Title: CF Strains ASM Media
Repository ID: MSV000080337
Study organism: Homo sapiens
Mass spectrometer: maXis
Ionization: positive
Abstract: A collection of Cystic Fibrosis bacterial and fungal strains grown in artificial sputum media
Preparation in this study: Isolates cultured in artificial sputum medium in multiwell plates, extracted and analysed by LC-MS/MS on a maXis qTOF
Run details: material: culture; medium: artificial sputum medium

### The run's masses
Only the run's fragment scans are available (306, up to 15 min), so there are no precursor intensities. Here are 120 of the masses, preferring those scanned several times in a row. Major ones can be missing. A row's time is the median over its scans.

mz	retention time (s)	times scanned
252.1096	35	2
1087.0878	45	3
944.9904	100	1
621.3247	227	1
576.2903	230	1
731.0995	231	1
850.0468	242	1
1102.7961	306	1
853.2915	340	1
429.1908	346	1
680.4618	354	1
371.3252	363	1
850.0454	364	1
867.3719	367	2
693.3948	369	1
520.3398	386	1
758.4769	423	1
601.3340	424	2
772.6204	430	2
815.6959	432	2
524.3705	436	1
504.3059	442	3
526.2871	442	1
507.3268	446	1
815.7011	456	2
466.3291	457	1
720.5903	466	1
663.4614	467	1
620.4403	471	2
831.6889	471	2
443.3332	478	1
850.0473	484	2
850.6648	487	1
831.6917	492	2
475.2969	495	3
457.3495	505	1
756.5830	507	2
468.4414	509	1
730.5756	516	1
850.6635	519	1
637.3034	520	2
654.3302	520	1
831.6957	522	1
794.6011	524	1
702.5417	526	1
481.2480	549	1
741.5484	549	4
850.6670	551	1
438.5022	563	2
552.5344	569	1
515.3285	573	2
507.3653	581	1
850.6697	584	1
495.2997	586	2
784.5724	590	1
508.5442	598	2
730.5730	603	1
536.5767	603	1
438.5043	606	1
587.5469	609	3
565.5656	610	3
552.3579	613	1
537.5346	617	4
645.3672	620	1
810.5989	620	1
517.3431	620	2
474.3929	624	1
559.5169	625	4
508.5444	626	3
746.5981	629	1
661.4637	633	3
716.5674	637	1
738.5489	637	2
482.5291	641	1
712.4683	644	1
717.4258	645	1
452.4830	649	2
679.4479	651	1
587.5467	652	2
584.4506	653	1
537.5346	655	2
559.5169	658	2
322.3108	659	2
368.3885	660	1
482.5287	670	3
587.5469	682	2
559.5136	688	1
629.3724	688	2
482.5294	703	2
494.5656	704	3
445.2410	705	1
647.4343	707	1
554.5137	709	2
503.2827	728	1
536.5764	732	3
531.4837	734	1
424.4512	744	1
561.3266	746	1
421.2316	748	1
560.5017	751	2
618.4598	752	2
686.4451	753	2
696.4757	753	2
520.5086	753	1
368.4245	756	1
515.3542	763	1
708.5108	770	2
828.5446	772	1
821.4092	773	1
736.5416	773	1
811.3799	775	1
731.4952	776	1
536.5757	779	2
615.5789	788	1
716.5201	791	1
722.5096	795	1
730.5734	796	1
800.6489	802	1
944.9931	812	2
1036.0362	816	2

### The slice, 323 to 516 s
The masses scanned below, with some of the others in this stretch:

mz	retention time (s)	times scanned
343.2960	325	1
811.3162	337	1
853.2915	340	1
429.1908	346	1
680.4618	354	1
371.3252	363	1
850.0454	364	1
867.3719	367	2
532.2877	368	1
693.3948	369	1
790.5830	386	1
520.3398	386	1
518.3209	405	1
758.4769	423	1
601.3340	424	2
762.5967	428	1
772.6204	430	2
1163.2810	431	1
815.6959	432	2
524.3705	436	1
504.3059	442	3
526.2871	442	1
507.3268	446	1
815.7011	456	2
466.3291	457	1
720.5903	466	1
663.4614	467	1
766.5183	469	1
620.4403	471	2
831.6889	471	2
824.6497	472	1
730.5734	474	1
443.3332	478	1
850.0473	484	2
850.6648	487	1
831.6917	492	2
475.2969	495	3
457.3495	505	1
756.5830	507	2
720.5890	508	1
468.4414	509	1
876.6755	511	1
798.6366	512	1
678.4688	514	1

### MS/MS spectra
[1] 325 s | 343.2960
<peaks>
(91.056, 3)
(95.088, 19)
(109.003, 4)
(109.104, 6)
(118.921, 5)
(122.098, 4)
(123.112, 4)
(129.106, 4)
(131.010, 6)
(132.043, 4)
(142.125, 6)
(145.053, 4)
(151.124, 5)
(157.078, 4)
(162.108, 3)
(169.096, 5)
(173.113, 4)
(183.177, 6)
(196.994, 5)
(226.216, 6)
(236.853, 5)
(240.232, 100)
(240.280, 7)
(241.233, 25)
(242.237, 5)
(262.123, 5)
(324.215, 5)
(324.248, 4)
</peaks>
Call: The ion is C19H39N2O3+. Likely class: Carboxylic acids and derivatives.
Assigned peaks: 240.232 C15H30NO+ (C4H9NO2 lost); 226.216 C14H28NO+ (C5H11NO2 lost); 169.096 C8H13N2O2+; 151.124 C9H15N2+; 122.098 C8H12N+

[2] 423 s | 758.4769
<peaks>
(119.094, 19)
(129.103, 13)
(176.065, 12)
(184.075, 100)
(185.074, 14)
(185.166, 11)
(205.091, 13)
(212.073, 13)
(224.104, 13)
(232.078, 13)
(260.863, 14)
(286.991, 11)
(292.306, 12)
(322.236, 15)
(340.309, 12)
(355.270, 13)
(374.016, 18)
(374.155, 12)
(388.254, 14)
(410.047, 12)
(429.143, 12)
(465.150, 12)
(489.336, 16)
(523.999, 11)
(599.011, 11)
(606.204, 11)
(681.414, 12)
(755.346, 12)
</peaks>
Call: The ion is best explained as C43H69NO8P+.
Assigned peaks: 232.078 C16H10NO+; 224.104 C8H19NO4P+; 184.075 C12H10NO+

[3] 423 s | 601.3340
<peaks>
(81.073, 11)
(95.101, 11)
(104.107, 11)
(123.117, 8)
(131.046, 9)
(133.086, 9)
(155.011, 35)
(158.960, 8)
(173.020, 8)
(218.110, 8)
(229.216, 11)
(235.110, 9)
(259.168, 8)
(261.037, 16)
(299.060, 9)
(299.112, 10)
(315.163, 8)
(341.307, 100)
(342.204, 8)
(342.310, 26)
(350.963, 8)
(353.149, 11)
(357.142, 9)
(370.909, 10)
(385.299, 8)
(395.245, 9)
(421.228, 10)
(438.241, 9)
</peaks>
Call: Tentatively the lipid LPI 18:0 (C27H53O12P, [M+H]+).
Assigned peaks: 341.307 C21H41O3+; 315.163 C12H27O9+; 299.112 C14H19O7+; 261.037 C6H14O9P+; 259.168 C17H23O2+; 235.110 C10H20O4P+; 229.216 C14H29O2+; 173.020 C3H10O6P+; 155.011 C3H8O5P+; 133.086 C6H13O3+; 123.117 C9H15+

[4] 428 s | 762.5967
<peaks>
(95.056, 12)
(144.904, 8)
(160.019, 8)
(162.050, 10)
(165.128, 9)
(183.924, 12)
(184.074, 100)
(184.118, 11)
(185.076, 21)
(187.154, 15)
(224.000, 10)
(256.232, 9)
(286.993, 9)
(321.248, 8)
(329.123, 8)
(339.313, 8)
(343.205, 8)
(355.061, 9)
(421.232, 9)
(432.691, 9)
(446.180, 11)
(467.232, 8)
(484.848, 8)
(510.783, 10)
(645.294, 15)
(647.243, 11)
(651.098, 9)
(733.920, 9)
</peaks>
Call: PC 34:0, C42H84NO8P, [M+H]+; phosphatidylcholine by its class-specific fragments.
Assigned peaks: 421.232 C20H38O7P+; 184.074 C5H15NO4P+; 165.128 C11H17O+

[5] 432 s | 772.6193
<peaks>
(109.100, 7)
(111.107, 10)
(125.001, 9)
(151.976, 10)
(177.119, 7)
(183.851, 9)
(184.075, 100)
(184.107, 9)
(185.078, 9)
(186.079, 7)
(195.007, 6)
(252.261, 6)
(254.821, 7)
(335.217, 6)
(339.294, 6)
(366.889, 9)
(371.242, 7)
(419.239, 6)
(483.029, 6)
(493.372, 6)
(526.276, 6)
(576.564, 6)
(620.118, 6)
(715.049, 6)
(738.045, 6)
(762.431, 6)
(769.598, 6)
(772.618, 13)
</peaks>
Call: Level 3: PC O-36:2 | C44H86NO7P | [M+H]+.
Assigned peaks: 772.618 C44H87NO7P+ (precursor); 184.075 C12H10NO+; 151.976 C2H3NO5P+; 125.001 C2H6O4P+; 109.100 C8H13+

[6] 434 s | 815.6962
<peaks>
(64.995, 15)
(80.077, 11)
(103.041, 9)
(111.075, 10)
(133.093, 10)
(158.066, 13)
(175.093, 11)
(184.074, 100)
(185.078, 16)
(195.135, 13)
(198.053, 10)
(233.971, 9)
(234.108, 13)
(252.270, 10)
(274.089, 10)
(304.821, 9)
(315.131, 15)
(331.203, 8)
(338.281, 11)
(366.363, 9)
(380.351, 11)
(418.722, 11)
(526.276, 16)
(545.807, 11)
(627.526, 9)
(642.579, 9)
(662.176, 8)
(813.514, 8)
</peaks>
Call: Probably SM 42:1;O2, C47H95N2O6P, as [M+H]+.

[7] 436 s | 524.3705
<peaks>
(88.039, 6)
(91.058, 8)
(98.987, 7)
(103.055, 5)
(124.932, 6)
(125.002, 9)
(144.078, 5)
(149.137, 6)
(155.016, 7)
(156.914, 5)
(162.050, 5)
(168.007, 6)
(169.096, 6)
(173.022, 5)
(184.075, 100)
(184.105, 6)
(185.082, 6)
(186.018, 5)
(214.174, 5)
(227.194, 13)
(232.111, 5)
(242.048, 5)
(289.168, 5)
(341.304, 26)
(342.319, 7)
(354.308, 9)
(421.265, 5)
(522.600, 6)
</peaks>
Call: The ion is C26H55NO7P+. Likely class: Glycerophospholipids.
Assigned peaks: 341.304 C21H41O3+ (C5H14NO4P lost); 185.082 C9H13O4+; 103.055 C8H7+; 88.039 C3H6NO2+

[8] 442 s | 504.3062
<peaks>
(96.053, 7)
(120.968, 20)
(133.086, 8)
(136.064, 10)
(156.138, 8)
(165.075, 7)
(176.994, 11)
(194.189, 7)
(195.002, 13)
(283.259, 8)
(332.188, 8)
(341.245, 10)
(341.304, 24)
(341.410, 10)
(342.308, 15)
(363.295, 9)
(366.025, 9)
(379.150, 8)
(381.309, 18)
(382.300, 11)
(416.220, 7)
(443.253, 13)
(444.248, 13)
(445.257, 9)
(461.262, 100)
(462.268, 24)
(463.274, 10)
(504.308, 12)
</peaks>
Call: Probably LPE 18:0, C23H48NO7P, as [M+Na]+.
Assigned peaks: 504.308 C23H48NNaO7P+ (precursor); 461.262 C21H43NaO7P+ (C2H5N lost); 444.248 C20H40NNaO6P+ (C3H8O lost); 443.253 C21H41NaO6P+ (C2H7NO lost); 416.220 C18H36NNaO6P+ (C5H12O lost); 341.304 C21H41O3+ (C2H7NNaO4P lost); 195.002 C3H9NaO6P+; 156.138 C9H18NO+; 133.086 C6H13O3+; 120.968 C2H2O4P+

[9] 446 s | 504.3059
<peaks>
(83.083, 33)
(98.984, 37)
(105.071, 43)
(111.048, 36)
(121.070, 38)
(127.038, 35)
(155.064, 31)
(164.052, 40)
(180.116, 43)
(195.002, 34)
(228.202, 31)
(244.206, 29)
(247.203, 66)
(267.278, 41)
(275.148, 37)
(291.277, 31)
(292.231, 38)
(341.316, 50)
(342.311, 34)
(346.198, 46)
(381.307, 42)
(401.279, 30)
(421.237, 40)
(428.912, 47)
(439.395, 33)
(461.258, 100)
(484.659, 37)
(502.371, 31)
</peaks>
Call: The ion is C23H48NNaO7P+. A better scan would help confirm this.

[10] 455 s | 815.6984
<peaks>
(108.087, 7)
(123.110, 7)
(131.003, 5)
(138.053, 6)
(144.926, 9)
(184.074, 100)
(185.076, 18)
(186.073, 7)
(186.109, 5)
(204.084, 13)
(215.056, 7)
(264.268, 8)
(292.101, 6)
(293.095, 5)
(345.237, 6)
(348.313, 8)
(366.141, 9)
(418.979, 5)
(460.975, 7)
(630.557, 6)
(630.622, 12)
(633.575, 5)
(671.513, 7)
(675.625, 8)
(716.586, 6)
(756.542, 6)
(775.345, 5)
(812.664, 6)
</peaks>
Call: [M+H]+ of SM 42:1;O2, C47H95N2O6P (rule-based lipid annotation).
Assigned peaks: 630.622 C42H80NO2+; 630.557 C37H77NO4P+ (C10H19NO2 lost); 264.268 C18H34N+; 184.074 C5H15NO4P+

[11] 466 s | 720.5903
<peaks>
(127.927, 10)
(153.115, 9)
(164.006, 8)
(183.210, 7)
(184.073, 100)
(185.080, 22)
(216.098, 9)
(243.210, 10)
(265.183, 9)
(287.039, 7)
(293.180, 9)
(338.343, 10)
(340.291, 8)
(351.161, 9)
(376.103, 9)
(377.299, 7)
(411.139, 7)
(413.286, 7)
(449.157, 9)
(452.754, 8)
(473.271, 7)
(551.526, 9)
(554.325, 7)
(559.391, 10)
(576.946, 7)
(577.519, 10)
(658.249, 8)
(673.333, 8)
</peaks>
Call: ether phosphatidylcholine; PC O-32:0; C40H82NO7P; [M+H]+. Only the total of carbons and double bonds is known.
Assigned peaks: 577.519 C37H69O4+; 338.343 C22H44NO+; 243.210 C18H27+; 216.098 C6H19NO5P+; 185.080 C9H13O4+; 184.073 C5H15NO4P+; 183.210 C13H27+

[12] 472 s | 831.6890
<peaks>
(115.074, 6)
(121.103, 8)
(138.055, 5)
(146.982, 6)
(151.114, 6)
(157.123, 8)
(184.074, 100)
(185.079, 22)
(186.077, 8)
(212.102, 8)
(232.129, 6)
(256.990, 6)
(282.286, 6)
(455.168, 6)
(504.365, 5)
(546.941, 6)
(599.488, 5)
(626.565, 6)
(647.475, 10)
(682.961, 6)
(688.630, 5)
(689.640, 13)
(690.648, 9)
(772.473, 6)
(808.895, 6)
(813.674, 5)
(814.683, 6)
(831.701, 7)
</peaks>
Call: Tentative composition C47H96N2O7P+. A better scan would help confirm this.
Assigned peaks: 831.701 C47H96N2O7P+ (precursor); 690.648 C41H89NO4P+ (C6H7NO3 lost); 647.475 C34H68N2O7P+ (C13H28 lost); 626.565 C38H77NO3P+; 184.074 C5H15NO4P+; 157.123 C9H17O2+; 138.055 C7H8NO2+; 115.074 C6H11O2+

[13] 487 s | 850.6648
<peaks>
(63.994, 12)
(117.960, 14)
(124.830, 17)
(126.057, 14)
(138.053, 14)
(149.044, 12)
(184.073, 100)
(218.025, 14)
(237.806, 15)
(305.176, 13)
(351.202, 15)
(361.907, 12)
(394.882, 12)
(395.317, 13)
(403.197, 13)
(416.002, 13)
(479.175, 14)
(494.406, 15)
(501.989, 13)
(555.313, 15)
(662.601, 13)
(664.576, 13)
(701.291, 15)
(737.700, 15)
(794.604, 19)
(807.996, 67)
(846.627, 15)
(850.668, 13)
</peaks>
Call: Level 3: PC O-42:5 | C50H92NO7P | [M+H]+.
Assigned peaks: 850.668 C50H93NO7P+ (precursor); 794.604 C46H85NO7P+ (C4H8 lost); 664.576 C41H79NO3P+ (C9H14O4 lost); 395.317 C24H43O4+; 305.176 C18H25O4+; 184.073 C5H15NO4P+

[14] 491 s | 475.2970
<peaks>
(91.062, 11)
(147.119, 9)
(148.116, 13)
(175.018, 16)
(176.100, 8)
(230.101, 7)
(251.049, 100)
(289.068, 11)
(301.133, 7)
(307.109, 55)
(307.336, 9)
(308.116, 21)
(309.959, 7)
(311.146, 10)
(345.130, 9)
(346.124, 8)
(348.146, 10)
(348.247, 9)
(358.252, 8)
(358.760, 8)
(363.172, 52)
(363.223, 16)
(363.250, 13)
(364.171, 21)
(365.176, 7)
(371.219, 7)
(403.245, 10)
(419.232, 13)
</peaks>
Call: Ion C28H44O4P+, likely [M+H]+ of C28H43O4P; structure open. Likely class: Organic phosphoric acids and derivatives.
Assigned peaks: 419.232 C24H36O4P+ (C4H8 lost); 363.172 C20H28O4P+ (C8H16 lost); 307.109 C16H20O4P+ (C12H24 lost)
Chance of each structure for C28H43O4P [M+H]+: CC(C)(C)CC(C)(C)c1ccc(OP(=O)(O)Oc2ccc(C(C)(C)CC(C)(C)C)cc2)cc1 0.20; bis(4-tert-butylphenyl) 2-ethylhexyl phosphate, CCCCC(CC)COP(=O)(Oc1ccc(C(C)(C)C)cc1)Oc1ccc(C(C)(C)C)cc1 0.17; bis(2,4-ditert-butylphenyl) hydrogen phosphate, CC(C)(C)c1ccc(OP(=O)(O)Oc2ccc(C(C)(C)C)cc2C(C)(C)C)c(C(C)(C)C)c1 0.05; other 0.58

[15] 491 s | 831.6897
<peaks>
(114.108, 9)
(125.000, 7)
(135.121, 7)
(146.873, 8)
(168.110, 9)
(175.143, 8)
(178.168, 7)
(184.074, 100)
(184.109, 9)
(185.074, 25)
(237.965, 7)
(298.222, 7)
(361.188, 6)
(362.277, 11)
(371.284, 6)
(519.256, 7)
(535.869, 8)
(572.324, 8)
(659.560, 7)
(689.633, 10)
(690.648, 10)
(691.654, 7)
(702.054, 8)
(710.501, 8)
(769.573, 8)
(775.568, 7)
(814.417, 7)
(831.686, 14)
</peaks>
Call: Tentatively the lipid SM 42:1;O3 (C47H95N2O7P, [M+H]+). A better scan would help confirm this.
Assigned peaks: 831.686 C47H96N2O7P+ (precursor); 690.648 C41H89NO4P+ (C6H7NO3 lost); 184.109 C6H19NO3P+; 175.143 C8H19N2O2+; 125.000 C2H6O4P+

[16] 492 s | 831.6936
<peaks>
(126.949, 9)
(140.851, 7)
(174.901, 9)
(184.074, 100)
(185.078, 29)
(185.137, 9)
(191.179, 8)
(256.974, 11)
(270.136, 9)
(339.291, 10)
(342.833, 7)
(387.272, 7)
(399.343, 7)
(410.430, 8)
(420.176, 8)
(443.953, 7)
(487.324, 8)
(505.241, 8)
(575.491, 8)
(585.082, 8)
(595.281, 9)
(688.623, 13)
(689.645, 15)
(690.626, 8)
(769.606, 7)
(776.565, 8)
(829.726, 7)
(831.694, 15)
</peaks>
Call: Probably SM 42:1;O3, C47H95N2O7P, as [M+H]+.
Assigned peaks: 831.694 C47H96N2O7P+ (precursor); 688.623 C44H82NO4+; 191.179 C14H23+

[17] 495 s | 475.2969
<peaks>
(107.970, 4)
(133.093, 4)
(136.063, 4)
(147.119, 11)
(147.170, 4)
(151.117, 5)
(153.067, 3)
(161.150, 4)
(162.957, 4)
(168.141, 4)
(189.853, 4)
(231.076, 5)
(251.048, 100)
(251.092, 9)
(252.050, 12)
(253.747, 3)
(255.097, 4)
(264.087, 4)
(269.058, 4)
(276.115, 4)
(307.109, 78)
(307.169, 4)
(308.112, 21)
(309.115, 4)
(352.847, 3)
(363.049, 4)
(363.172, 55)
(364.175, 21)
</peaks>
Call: Tentative composition C28H44O4P+. A better scan would help confirm this.
Assigned peaks: 363.172 C20H28O4P+ (C8H16 lost); 307.109 C16H20O4P+ (C12H24 lost)
Chance of each structure for C28H43O4P [M+H]+: CC(C)(C)CC(C)(C)c1ccc(OP(=O)(O)Oc2ccc(C(C)(C)CC(C)(C)C)cc2)cc1 0.15; bis(4-tert-butylphenyl) 2-ethylhexyl phosphate, CCCCC(CC)COP(=O)(Oc1ccc(C(C)(C)C)cc1)Oc1ccc(C(C)(C)C)cc1 0.13; other 0.72

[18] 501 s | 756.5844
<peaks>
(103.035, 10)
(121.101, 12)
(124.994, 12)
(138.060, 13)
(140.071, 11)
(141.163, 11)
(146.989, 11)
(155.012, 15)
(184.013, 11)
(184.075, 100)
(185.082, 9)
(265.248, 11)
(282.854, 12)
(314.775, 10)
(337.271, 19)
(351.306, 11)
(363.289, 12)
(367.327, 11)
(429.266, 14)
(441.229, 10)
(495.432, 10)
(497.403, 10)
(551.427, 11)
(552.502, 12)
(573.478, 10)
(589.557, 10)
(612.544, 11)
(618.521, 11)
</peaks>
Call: By mass alone: 141.163 C10H21+. Candidate ion formulas, none certain: C41H84NNaO7P+, score 0.23.

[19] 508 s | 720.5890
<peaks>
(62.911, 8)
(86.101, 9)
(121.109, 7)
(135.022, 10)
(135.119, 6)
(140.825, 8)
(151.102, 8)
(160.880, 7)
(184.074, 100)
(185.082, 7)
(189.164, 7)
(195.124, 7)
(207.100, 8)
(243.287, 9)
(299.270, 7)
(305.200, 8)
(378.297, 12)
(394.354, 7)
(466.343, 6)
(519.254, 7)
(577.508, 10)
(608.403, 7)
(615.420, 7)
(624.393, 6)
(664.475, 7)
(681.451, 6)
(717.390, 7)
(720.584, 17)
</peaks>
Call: ether phosphatidylcholine; PC O-32:0; C40H82NO7P; [M+H]+.
Assigned peaks: 720.584 C40H83NO7P+ (precursor); 207.100 C12H15O3+; 189.164 C14H21+; 185.082 C9H13O4+; 184.074 C5H15NO4P+

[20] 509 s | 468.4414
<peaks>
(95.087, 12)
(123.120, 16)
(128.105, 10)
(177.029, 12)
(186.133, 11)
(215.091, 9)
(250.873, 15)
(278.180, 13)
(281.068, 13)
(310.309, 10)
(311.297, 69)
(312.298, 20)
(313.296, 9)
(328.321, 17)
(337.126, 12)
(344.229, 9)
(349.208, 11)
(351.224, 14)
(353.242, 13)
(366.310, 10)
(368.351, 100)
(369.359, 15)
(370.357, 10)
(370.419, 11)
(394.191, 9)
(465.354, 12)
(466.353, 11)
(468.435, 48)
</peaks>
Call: The ion is C29H58NO3+.
Assigned peaks: 368.351 C23H46NO2+ (C6H12O lost); 328.321 C20H42NO2+ (C9H16O lost); 311.297 C20H39O2+ (C9H19NO lost); 310.309 C20H40NO+ (C9H18O2 lost)

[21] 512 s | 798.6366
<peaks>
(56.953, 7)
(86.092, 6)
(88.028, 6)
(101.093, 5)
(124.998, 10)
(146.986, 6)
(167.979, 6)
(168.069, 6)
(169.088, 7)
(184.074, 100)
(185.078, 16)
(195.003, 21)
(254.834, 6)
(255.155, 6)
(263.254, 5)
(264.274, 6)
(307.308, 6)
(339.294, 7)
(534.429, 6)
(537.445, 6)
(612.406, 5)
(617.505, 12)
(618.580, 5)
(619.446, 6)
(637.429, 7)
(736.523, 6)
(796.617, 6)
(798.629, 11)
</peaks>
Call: Ion C46H89NO7P+, likely [M+H]+ of C46H88NO7P; structure open. Likely class: Glycerophospholipids.
Assigned peaks: 798.629 C46H89NO7P+ (precursor); 618.580 C40H76NO3+ (C6H13O4P lost); 537.445 C33H62O3P+; 534.429 C29H61NO5P+

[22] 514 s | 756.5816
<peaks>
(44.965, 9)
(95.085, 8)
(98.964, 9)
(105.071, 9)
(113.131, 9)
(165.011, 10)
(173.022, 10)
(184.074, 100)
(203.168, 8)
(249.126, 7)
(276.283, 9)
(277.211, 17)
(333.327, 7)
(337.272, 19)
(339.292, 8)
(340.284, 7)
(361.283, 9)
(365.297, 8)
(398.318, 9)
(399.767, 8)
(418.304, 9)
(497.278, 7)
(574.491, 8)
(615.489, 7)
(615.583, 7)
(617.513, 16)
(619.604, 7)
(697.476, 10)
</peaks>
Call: By mass alone: 113.131 C8H17+, 105.071 C8H9+, 95.085 C7H11+.

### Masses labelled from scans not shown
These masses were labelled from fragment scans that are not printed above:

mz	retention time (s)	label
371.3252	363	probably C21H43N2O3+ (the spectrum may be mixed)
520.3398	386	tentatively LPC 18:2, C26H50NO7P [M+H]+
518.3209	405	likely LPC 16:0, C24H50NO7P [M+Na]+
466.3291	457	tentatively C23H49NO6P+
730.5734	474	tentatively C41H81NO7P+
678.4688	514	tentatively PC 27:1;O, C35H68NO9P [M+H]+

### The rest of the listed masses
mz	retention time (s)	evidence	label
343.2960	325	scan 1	C19H39N2O3+
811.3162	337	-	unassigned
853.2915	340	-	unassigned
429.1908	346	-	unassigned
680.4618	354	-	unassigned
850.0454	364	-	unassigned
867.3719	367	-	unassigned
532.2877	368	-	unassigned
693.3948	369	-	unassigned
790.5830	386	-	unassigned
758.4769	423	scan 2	C43H69NO8P+
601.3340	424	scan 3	tentatively LPI 18:0, C27H53O12P [M+H]+
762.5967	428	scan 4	PC 34:0, C42H84NO8P [M+H]+
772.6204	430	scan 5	PC O-36:2, C44H86NO7P [M+H]+
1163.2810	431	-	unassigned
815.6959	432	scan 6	likely SM 42:1;O2, C47H95N2O6P [M+H]+
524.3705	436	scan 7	C26H55NO7P+
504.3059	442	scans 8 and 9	likely LPE 18:0, C23H48NO7P [M+Na]+
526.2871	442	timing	probably [M+2Na-H]+ of the molecule that gives 504.3059 (likely LPE 18:0)
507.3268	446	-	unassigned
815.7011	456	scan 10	SM 42:1;O2, C47H95N2O6P [M+H]+
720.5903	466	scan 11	PC O-32:0, C40H82NO7P [M+H]+
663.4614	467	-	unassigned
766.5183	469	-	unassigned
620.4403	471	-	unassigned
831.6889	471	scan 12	tentatively C47H96N2O7P+
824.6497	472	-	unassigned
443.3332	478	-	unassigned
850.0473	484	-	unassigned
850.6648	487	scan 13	PC O-42:5, C50H92NO7P [M+H]+
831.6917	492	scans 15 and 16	likely SM 42:1;O3, C47H95N2O7P [M+H]+
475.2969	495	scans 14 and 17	probably C28H43O4P [M+H]+
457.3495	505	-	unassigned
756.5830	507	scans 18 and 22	unassigned
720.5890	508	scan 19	PC O-32:0, C40H82NO7P [M+H]+
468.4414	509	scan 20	C29H58NO3+
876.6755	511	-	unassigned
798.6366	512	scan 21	probably C46H88NO7P [M+H]+

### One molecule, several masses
- At 442 s, 2 masses probably come from one molecule, likely LPE 18:0 (C23H48NO7P): 504.3059 [M+Na]+ and 526.2871 [M+2Na-H]+.